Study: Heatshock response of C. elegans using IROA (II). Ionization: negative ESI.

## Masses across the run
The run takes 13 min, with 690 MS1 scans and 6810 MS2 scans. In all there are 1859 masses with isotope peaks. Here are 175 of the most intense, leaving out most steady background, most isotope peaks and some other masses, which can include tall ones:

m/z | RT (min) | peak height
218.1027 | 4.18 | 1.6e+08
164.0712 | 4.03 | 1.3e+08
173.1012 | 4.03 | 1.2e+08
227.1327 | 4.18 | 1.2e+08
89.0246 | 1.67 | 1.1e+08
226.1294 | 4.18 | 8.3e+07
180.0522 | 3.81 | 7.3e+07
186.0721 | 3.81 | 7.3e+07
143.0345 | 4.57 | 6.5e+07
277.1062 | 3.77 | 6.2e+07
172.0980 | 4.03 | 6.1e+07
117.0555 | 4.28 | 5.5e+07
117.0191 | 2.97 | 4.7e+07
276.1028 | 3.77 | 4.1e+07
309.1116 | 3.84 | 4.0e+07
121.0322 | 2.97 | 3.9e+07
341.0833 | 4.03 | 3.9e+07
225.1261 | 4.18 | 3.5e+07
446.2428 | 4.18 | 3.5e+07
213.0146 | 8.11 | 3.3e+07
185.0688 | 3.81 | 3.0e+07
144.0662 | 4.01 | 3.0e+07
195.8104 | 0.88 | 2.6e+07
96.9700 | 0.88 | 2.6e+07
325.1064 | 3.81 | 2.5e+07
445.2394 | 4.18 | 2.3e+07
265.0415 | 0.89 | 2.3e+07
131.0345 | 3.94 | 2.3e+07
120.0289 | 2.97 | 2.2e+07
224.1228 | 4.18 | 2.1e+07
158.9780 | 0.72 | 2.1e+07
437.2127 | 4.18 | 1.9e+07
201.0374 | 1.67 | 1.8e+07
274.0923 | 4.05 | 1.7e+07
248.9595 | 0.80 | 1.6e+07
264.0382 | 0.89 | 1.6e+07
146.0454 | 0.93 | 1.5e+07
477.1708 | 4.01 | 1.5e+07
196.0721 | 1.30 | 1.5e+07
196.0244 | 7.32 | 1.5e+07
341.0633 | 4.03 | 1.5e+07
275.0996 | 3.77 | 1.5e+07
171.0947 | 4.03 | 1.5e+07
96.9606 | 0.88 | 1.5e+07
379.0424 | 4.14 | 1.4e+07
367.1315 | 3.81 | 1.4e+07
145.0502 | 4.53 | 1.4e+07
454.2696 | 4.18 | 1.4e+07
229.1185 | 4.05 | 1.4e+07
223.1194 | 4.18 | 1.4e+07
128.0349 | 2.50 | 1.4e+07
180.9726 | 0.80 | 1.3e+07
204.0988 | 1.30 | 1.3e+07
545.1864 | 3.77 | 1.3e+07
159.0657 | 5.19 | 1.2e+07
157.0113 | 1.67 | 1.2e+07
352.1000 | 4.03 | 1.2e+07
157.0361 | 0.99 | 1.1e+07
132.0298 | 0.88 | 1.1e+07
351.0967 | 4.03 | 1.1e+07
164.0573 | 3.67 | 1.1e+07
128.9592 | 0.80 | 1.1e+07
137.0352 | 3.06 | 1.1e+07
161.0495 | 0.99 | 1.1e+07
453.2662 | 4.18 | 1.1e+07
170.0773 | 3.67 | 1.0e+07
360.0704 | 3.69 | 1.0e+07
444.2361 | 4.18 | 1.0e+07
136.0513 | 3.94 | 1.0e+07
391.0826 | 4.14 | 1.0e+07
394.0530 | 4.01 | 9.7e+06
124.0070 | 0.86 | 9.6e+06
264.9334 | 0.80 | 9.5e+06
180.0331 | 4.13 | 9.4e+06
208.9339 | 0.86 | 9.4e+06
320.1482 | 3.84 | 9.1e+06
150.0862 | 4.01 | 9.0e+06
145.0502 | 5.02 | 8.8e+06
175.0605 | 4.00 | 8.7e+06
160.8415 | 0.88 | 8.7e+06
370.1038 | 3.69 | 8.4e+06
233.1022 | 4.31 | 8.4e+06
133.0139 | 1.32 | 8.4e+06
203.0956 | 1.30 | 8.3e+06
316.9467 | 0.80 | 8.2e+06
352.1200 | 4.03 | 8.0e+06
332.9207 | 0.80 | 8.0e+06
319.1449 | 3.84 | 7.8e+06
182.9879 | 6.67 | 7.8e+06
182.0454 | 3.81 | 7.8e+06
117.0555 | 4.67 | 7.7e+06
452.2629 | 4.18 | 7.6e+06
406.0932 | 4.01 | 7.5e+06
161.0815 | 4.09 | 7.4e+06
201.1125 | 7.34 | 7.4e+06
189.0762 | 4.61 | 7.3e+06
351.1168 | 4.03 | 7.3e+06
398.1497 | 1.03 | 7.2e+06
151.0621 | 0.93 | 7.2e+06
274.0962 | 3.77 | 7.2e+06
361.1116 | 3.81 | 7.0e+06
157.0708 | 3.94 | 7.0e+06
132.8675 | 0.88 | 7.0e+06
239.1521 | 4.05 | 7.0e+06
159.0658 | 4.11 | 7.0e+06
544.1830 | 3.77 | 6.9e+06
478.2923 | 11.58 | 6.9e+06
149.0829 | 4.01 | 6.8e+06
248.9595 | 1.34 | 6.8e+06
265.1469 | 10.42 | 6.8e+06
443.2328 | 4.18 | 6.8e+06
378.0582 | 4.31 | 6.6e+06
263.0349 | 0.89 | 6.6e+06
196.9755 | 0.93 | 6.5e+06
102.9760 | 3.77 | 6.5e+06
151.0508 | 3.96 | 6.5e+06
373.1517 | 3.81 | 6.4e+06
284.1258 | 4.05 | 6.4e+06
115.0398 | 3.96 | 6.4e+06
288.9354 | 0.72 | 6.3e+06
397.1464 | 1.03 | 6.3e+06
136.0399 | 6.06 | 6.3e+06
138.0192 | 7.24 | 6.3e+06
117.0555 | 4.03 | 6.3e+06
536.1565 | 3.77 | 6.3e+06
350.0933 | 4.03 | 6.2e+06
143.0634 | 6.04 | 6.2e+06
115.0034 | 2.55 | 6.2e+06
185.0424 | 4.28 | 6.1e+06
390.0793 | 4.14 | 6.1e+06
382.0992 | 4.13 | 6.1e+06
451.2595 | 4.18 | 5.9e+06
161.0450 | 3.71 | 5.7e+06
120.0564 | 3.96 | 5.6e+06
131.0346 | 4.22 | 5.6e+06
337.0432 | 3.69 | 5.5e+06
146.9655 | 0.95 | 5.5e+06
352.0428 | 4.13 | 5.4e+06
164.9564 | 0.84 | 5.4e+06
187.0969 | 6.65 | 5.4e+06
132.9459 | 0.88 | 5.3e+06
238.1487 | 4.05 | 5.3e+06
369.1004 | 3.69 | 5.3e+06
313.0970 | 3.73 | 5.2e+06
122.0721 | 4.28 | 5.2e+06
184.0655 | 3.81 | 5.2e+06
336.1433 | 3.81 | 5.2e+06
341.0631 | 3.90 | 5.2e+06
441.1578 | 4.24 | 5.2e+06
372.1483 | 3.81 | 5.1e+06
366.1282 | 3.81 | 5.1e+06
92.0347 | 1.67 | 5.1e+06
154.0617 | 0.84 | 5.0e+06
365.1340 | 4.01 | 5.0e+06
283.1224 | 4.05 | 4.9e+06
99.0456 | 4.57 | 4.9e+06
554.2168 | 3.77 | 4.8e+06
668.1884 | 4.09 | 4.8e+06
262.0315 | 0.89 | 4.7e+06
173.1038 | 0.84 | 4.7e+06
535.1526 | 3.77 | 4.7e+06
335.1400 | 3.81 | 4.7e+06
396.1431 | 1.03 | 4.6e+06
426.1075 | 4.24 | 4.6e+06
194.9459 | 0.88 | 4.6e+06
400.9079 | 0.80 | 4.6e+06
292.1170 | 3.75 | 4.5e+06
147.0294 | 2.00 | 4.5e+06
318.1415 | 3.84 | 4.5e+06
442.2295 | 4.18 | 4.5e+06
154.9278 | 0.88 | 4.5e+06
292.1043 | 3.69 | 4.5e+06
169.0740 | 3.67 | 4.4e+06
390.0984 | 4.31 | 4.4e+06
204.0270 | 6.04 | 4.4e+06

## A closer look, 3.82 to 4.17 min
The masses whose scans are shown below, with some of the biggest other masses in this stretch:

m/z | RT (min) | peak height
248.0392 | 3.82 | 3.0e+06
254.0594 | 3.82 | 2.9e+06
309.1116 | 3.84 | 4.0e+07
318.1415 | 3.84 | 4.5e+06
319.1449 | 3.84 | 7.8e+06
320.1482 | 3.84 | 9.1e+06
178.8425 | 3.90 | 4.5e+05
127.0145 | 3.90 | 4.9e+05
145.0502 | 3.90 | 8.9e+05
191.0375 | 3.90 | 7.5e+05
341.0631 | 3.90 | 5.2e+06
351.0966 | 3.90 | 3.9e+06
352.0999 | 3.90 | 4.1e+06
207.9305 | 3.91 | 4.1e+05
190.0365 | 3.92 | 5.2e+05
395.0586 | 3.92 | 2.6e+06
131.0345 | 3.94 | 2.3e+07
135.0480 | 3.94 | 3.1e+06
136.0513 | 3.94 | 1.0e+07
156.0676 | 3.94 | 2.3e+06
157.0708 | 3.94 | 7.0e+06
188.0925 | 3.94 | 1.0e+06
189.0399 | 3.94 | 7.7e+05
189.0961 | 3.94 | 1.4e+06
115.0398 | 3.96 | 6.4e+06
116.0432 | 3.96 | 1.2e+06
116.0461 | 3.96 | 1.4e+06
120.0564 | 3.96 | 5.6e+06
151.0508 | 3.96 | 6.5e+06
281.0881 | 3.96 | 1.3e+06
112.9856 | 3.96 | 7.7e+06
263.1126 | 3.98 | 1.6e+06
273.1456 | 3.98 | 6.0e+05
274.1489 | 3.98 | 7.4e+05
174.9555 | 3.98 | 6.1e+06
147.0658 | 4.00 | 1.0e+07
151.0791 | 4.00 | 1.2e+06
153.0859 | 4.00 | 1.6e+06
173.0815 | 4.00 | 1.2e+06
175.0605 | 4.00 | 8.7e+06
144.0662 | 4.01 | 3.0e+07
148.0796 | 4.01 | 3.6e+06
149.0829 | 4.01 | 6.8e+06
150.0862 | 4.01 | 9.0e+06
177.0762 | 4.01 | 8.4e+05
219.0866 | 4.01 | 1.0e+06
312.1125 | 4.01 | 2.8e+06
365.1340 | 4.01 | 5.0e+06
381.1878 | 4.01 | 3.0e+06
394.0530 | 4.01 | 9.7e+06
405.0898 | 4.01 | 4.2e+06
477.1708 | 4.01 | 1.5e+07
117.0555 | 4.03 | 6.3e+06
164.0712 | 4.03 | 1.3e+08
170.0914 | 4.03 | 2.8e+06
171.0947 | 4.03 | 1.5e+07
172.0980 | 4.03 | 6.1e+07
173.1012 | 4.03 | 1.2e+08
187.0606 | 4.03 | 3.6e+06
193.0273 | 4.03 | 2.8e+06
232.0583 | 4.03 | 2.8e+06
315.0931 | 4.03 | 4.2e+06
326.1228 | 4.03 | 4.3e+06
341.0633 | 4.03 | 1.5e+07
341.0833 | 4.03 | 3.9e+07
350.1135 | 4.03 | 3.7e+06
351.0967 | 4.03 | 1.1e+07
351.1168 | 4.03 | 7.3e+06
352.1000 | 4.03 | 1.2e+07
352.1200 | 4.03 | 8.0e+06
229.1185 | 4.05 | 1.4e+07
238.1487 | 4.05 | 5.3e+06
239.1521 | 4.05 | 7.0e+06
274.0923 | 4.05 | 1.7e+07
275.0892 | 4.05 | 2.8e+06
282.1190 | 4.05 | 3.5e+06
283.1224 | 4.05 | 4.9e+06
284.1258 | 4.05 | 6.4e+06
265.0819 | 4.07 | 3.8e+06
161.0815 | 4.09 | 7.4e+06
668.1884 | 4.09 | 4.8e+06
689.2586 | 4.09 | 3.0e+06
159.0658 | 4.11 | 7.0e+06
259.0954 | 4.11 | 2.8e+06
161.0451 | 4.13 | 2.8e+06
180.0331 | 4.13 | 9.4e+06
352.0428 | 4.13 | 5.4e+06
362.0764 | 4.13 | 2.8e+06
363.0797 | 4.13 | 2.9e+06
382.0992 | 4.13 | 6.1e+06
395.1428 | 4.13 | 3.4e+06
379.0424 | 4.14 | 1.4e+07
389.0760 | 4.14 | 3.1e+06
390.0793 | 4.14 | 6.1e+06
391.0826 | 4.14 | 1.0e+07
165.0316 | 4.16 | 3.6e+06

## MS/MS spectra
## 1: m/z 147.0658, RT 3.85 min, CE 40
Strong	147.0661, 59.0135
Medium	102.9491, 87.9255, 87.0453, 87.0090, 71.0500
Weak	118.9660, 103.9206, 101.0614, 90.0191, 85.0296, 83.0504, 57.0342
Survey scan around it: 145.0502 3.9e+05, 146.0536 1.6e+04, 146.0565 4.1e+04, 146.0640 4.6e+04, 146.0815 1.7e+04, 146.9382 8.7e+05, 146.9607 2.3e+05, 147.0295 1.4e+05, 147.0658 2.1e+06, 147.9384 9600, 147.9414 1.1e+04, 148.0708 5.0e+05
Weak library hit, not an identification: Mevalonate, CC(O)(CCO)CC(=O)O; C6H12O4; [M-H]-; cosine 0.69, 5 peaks. Formula: undetermined. Losses from the precursor: C2H4O2 to 87.0453.

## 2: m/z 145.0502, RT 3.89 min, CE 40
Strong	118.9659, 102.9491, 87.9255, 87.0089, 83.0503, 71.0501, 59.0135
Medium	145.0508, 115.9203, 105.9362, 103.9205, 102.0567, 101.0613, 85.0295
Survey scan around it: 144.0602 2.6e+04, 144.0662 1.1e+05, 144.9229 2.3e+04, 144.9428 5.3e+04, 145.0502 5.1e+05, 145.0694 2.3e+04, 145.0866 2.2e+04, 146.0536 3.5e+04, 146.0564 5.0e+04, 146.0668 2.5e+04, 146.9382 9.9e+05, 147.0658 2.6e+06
Ion formula C6H9O4-; adduct and structure open.

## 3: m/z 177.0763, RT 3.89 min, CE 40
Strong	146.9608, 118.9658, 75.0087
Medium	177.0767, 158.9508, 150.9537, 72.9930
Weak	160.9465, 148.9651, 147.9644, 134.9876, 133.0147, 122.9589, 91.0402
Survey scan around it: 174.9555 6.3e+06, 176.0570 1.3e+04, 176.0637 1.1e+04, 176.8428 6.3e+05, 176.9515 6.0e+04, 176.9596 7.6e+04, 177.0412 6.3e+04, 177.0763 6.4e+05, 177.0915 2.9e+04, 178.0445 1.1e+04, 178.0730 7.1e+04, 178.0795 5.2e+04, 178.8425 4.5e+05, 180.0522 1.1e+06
Ion formula C7H13O5-; adduct and structure open. Another ion of the same compound would help confirm this. Some main peaks are unassigned, so the spectrum may be mixed. The spectrum may be mixed.

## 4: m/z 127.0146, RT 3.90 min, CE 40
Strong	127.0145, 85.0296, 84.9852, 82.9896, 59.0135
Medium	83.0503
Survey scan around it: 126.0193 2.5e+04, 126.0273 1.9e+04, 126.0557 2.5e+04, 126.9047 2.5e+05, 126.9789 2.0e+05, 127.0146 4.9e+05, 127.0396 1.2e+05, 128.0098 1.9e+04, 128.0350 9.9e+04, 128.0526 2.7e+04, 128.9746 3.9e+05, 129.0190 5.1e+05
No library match. Formula: undetermined. The spectrum may be mixed.

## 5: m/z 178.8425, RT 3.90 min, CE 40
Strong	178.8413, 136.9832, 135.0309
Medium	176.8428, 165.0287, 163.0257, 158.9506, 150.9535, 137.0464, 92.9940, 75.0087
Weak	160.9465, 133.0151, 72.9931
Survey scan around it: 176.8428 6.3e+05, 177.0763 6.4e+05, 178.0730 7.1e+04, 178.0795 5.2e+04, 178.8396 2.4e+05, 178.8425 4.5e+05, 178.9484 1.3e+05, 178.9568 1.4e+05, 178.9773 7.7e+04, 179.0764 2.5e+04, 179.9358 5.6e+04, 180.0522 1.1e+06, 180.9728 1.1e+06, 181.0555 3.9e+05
Likely inorganic or metal-containing ion. This scan alone may not settle the call. Estimated probability 0.78. The spectrum may be mixed.

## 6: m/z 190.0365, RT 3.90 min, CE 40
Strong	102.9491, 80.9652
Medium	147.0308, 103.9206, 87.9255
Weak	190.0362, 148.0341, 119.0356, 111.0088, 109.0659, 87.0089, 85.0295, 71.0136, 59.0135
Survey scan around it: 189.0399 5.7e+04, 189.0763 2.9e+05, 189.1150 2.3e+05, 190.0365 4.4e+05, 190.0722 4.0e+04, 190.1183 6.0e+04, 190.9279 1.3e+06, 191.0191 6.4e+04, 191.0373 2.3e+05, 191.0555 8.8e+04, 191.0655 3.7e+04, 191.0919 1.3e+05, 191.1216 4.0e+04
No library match. Formula: undetermined. Losses from the precursor: HNCO to 147.0308.

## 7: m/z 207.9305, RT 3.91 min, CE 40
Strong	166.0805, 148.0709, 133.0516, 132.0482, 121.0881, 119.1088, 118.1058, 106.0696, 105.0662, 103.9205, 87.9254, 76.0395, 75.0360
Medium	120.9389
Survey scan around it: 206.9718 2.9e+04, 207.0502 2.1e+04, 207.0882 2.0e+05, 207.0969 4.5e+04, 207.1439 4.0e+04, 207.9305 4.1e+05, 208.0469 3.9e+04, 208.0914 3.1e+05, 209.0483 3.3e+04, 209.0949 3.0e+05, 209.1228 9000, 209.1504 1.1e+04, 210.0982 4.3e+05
Likely inorganic or metal-containing ion. This scan alone may not settle the call. Estimated probability 0.78. The spectrum may be mixed.

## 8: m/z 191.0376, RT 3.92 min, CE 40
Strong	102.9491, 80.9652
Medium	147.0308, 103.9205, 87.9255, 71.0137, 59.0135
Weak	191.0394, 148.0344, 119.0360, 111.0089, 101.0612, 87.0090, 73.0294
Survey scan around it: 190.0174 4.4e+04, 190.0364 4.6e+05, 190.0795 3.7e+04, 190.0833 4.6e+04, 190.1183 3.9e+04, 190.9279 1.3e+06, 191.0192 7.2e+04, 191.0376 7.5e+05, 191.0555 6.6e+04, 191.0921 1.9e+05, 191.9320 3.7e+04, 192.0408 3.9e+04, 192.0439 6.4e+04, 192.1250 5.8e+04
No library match. Formula: undetermined. The spectrum may be mixed.

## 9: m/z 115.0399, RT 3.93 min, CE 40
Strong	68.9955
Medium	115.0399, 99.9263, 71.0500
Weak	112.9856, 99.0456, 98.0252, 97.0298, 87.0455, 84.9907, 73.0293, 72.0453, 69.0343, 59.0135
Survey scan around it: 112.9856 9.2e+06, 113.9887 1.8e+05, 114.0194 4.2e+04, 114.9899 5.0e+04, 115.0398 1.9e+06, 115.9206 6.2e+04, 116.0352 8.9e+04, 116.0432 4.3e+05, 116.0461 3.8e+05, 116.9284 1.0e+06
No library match. Formula: undetermined. Losses from the precursor: CO2 to 71.0500.

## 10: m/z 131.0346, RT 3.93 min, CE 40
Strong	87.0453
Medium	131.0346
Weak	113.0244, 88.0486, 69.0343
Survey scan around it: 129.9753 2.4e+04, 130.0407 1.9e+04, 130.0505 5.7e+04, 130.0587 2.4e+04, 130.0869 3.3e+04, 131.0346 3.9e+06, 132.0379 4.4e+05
Likely formula C5H8O4 ([M-H]-, ion C5H7O4-). Estimated probability 0.99.
Possible structures for C5H8O4 [M-H]- (probability): Methylsuccinic acid, CC(CC(=O)O)C(=O)O: 0.33; Glutaric acid, O=C(O)CCCC(=O)O: 0.16; none of these: 0.51
Peaks: 131.0346: precursor; 113.0244: C5H5O3- (loss of H2O); 87.0453: C4H7O2- (loss of CO2); 69.0343: C4H5O- (loss of CH2O3)

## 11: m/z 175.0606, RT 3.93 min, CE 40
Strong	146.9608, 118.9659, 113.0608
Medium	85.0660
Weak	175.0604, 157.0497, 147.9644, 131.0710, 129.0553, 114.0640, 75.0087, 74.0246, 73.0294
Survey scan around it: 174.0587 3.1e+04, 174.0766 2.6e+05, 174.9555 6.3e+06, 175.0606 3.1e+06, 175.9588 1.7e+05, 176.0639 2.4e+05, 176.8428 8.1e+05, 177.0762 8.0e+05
Ion formula C7H11O5-; adduct and structure open. Some main peaks are unassigned, so the spectrum may be mixed. The spectrum may be mixed.

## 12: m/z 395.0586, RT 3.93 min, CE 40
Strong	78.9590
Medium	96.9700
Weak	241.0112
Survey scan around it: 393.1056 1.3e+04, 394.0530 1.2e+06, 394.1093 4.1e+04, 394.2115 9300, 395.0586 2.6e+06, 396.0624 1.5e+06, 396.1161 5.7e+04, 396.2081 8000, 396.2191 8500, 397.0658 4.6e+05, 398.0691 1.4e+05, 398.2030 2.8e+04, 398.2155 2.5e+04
Likely inorganic or metal-containing ion. Estimated probability 0.80.

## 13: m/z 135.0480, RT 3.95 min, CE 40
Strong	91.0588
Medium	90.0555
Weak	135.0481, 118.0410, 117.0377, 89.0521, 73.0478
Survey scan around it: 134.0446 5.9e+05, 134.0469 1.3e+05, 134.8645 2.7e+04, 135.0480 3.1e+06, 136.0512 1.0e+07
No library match. Formula: undetermined. Losses from the precursor: CO2 to 91.0588.

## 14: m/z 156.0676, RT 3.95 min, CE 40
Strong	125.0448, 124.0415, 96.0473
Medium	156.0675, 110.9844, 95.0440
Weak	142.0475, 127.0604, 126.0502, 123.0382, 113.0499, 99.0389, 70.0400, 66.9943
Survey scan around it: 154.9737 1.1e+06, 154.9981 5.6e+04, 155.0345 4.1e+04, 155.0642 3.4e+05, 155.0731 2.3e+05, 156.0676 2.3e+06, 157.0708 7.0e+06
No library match. Formula: undetermined. Losses from the precursor: CH4O to 124.0415, C2H4O2 to 96.0473.

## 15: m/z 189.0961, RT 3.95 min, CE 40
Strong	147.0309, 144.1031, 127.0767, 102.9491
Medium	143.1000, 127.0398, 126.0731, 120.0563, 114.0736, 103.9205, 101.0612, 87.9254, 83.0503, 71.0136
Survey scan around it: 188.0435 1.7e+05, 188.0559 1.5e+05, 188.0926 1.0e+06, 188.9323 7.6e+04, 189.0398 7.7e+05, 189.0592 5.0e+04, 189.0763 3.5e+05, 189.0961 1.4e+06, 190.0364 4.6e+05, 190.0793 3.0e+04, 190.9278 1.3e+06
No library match. Formula: undetermined.

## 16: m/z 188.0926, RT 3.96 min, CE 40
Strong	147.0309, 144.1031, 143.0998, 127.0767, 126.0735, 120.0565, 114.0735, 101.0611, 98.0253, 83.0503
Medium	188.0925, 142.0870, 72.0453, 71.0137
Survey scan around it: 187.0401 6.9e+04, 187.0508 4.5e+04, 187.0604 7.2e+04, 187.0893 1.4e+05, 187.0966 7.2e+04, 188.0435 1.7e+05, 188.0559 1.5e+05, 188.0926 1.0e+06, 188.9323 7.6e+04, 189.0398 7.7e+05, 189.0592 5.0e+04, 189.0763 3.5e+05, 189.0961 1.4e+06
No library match. Formula: undetermined. Losses from the precursor: CO2 to 144.1031, CH2O2 to 142.0870.

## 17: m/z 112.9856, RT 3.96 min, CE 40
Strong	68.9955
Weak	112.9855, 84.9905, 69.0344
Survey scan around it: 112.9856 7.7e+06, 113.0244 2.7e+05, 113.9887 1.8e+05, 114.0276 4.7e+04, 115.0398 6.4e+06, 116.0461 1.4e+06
Likely Trifluoroacetic acid, O=C(O)C(F)(F)F (C2HF3O2, [M-H]-). This scan alone may not settle the call. Estimated probability 0.76.
Possible structures for C2HF3O2 [M-H]- (probability): Trifluoroacetic acid, O=C(O)C(F)(F)F: 0.76; none of these: 0.24
Peaks: 112.9855: precursor; 68.9955: CF3- (loss of CO2)

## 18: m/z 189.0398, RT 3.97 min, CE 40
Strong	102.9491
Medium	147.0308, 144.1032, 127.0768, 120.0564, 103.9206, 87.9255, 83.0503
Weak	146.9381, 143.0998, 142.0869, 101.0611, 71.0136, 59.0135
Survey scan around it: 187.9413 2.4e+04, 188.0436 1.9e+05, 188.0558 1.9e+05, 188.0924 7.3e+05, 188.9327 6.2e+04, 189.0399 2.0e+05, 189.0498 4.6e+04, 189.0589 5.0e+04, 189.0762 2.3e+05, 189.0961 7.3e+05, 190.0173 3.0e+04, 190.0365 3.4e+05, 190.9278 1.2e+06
Best ion formula, uncertain: C7H9O6-. Some main peaks are unassigned, so the spectrum may be mixed. The spectrum may be mixed.

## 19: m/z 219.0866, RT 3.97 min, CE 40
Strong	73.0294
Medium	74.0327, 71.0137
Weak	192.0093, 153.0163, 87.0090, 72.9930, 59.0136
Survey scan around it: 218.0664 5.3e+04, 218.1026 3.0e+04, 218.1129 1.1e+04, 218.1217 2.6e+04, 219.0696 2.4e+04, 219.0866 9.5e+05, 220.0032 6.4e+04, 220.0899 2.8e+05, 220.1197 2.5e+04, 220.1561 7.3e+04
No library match. Formula: undetermined. Losses from the precursor: C6H10O4 to 73.0294.

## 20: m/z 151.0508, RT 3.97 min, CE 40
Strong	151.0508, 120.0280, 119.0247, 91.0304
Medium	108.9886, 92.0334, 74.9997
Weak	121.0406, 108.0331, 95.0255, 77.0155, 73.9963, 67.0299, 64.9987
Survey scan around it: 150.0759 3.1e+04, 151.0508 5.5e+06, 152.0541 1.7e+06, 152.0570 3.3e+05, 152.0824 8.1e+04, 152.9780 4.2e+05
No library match. Formula: undetermined. Losses from the precursor: CH4O to 119.0247, C2H4O2 to 91.0304.

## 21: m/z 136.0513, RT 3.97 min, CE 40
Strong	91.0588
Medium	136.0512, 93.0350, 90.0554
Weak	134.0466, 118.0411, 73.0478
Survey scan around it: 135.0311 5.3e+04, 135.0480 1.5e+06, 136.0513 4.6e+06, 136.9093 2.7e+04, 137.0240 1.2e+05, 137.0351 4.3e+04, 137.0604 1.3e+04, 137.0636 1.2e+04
Best ion formula, uncertain: C6H6N3O-. Some main peaks are unassigned, so the spectrum may be mixed.

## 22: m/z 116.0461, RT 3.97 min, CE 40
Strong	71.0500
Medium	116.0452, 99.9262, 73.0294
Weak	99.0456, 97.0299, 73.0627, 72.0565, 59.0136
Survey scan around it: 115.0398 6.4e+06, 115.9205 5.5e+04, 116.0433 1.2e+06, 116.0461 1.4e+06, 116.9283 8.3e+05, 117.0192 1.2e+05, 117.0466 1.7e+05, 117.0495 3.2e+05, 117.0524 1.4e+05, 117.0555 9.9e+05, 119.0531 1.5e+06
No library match. Formula: undetermined. The spectrum may be mixed.

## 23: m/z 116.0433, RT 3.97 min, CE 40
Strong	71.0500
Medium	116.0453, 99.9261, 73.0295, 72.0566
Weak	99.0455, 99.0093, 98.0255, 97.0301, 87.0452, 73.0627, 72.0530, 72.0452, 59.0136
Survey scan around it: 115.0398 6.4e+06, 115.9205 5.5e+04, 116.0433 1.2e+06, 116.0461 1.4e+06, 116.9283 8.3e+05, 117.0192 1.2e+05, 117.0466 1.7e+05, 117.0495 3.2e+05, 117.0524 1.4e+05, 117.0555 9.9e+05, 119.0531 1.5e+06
Likely formula C5H8O3 ([M-H]-, ion C5H7O3-). What was isolated is the M+1 isotope of that ion. Estimated probability 0.91. The spectrum may be mixed.

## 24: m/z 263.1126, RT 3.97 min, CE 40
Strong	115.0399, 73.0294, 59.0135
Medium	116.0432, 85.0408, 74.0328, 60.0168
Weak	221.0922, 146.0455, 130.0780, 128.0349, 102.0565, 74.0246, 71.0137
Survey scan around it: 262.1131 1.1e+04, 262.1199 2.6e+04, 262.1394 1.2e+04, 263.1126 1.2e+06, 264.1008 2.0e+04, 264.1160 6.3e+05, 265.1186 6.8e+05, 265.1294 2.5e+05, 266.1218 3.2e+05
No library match. Formula: undetermined.

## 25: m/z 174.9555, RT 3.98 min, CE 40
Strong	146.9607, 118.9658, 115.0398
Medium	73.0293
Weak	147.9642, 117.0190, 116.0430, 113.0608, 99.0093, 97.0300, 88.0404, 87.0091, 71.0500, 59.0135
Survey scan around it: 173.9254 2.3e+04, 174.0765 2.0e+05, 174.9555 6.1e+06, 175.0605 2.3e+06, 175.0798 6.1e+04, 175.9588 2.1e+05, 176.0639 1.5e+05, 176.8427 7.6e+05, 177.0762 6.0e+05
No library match. Formula: undetermined. Losses from the precursor: CO to 146.9607.

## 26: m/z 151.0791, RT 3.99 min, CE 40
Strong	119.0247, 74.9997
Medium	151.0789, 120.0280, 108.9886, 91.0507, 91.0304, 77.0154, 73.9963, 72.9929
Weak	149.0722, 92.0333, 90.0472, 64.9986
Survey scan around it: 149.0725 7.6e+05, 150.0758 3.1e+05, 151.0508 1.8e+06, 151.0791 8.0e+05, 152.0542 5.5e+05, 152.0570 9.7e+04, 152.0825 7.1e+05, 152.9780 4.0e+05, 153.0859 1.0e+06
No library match. Formula: undetermined. The spectrum may be mixed.

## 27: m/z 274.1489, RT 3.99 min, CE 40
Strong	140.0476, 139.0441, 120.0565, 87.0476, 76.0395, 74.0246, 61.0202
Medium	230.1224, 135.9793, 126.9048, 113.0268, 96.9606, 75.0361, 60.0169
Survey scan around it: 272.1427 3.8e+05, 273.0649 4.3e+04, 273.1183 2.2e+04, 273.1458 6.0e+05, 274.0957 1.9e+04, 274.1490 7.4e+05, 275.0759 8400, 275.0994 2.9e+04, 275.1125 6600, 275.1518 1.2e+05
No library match. Formula: undetermined.

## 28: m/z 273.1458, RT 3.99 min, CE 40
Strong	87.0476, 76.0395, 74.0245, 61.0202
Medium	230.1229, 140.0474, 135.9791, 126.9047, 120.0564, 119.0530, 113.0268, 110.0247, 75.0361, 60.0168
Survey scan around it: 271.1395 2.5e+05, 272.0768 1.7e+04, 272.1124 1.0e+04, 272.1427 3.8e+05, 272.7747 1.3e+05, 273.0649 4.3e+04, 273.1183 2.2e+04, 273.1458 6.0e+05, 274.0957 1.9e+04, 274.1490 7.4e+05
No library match. Formula: undetermined.

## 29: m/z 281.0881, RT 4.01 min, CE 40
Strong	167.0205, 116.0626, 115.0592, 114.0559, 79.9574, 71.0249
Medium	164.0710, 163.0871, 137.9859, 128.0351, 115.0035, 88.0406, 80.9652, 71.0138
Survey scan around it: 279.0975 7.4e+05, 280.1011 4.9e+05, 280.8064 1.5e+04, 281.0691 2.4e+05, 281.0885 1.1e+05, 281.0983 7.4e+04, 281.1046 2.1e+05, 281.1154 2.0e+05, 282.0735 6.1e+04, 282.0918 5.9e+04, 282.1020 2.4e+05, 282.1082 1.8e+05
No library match. Formula: undetermined. The spectrum may be mixed.

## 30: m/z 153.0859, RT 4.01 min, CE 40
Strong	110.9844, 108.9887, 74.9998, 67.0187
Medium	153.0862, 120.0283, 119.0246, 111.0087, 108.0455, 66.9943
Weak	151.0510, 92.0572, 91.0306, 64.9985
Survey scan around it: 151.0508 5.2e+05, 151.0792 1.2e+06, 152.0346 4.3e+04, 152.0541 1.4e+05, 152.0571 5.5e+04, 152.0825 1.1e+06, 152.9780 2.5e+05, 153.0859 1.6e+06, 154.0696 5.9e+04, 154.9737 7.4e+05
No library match. Formula: undetermined.

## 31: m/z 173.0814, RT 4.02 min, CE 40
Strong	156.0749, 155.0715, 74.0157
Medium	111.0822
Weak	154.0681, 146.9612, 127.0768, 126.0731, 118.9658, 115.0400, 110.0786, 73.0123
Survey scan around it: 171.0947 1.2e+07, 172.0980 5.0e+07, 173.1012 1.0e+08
Best ion formula, uncertain: C8H13O4-. Estimated probability 0.89. The spectrum may be mixed.
Peaks: 155.0715: C8H11O3- (loss of H2O); 127.0768: C7H11O2- (loss of CH2O2); 111.0822: C7H11O- (loss of CH2O3)

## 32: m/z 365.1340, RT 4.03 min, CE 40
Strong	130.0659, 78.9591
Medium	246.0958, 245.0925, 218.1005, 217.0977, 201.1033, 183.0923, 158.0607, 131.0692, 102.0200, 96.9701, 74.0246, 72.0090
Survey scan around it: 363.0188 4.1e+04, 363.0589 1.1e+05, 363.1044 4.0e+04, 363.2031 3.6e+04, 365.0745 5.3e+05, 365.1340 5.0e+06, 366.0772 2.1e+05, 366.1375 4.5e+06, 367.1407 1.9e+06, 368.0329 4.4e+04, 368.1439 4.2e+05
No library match. Formula: undetermined.

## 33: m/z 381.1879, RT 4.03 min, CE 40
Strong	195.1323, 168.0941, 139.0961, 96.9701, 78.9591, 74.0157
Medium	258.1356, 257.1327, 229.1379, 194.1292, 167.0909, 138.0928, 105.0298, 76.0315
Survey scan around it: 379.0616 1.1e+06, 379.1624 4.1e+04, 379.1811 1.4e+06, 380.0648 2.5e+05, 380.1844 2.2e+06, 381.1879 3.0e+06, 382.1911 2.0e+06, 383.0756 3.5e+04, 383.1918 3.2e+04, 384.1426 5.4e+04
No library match. Formula: undetermined.

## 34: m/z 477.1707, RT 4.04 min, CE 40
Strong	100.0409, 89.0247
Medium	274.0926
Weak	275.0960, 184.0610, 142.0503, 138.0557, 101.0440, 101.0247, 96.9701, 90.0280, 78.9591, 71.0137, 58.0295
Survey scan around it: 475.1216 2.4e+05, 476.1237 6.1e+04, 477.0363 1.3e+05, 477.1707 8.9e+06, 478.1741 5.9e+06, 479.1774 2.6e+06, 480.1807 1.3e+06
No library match. Formula: undetermined. Losses from the precursor: C8H13NO5 to 274.0926.

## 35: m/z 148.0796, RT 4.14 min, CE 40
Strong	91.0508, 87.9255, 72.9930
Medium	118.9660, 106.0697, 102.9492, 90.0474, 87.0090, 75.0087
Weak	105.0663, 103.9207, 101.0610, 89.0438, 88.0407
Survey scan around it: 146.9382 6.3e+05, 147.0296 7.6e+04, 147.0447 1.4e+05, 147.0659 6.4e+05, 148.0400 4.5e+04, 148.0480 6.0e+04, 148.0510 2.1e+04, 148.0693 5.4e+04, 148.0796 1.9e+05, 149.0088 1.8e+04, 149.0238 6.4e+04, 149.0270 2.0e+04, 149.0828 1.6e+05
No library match. Formula: undetermined. The spectrum may be mixed.

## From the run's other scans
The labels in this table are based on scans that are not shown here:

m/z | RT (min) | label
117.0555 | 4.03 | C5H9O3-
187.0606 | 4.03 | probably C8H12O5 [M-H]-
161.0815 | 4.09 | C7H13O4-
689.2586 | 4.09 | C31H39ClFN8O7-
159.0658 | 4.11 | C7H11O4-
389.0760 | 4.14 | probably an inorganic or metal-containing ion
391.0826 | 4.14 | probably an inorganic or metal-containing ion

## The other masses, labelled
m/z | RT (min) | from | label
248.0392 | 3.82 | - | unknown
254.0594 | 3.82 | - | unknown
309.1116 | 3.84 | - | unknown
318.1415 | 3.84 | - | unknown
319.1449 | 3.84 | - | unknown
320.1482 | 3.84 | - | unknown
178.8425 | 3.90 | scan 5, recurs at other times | probably an inorganic or metal-containing ion (perhaps background, or a peak's tail)
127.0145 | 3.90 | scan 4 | unknown
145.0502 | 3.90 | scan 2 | probably C6H9O4-
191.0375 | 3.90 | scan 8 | unknown
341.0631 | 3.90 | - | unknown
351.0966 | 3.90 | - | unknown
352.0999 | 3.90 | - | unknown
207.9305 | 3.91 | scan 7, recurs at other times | probably an inorganic or metal-containing ion (perhaps background, or a peak's tail)
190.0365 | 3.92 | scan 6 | unknown
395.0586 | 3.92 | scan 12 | probably an inorganic or metal-containing ion
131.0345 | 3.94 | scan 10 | probably C5H8O4 [M-H]-
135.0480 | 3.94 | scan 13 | unknown
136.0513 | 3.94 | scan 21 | tentatively C6H6N3O- (the spectrum may be mixed)
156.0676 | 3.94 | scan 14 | unknown
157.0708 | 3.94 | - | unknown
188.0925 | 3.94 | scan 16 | unknown
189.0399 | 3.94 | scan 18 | tentatively C7H9O6- (the spectrum may be mixed)
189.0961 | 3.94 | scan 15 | unknown
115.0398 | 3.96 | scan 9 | unknown
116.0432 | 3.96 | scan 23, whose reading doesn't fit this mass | unknown
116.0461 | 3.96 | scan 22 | unknown
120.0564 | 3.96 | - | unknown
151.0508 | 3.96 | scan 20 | unknown
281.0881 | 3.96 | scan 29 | unknown
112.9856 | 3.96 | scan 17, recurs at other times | likely Trifluoroacetic acid, C2HF3O2 [M-H]-, usually a lab contaminant (perhaps background, or a peak's tail)
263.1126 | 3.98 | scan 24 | unknown
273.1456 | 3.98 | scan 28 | unknown
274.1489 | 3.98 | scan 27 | unknown
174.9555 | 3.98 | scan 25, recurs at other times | unknown (perhaps background, or a peak's tail)
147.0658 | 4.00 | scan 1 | unknown
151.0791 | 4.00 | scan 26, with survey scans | probably an isotope peak of 149.0829
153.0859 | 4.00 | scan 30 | unknown
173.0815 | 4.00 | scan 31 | tentatively C8H13O4- (the spectrum may be mixed)
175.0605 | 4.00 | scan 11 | probably C7H11O5- (the spectrum may be mixed)
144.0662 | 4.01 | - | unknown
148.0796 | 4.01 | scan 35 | unknown
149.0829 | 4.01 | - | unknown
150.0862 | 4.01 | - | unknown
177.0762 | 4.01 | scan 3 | probably C7H13O5- (the spectrum may be mixed)
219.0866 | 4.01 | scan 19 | unknown
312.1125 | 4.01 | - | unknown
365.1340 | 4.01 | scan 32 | unknown
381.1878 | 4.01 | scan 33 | unknown
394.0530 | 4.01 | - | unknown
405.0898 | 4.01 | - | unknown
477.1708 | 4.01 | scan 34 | unknown
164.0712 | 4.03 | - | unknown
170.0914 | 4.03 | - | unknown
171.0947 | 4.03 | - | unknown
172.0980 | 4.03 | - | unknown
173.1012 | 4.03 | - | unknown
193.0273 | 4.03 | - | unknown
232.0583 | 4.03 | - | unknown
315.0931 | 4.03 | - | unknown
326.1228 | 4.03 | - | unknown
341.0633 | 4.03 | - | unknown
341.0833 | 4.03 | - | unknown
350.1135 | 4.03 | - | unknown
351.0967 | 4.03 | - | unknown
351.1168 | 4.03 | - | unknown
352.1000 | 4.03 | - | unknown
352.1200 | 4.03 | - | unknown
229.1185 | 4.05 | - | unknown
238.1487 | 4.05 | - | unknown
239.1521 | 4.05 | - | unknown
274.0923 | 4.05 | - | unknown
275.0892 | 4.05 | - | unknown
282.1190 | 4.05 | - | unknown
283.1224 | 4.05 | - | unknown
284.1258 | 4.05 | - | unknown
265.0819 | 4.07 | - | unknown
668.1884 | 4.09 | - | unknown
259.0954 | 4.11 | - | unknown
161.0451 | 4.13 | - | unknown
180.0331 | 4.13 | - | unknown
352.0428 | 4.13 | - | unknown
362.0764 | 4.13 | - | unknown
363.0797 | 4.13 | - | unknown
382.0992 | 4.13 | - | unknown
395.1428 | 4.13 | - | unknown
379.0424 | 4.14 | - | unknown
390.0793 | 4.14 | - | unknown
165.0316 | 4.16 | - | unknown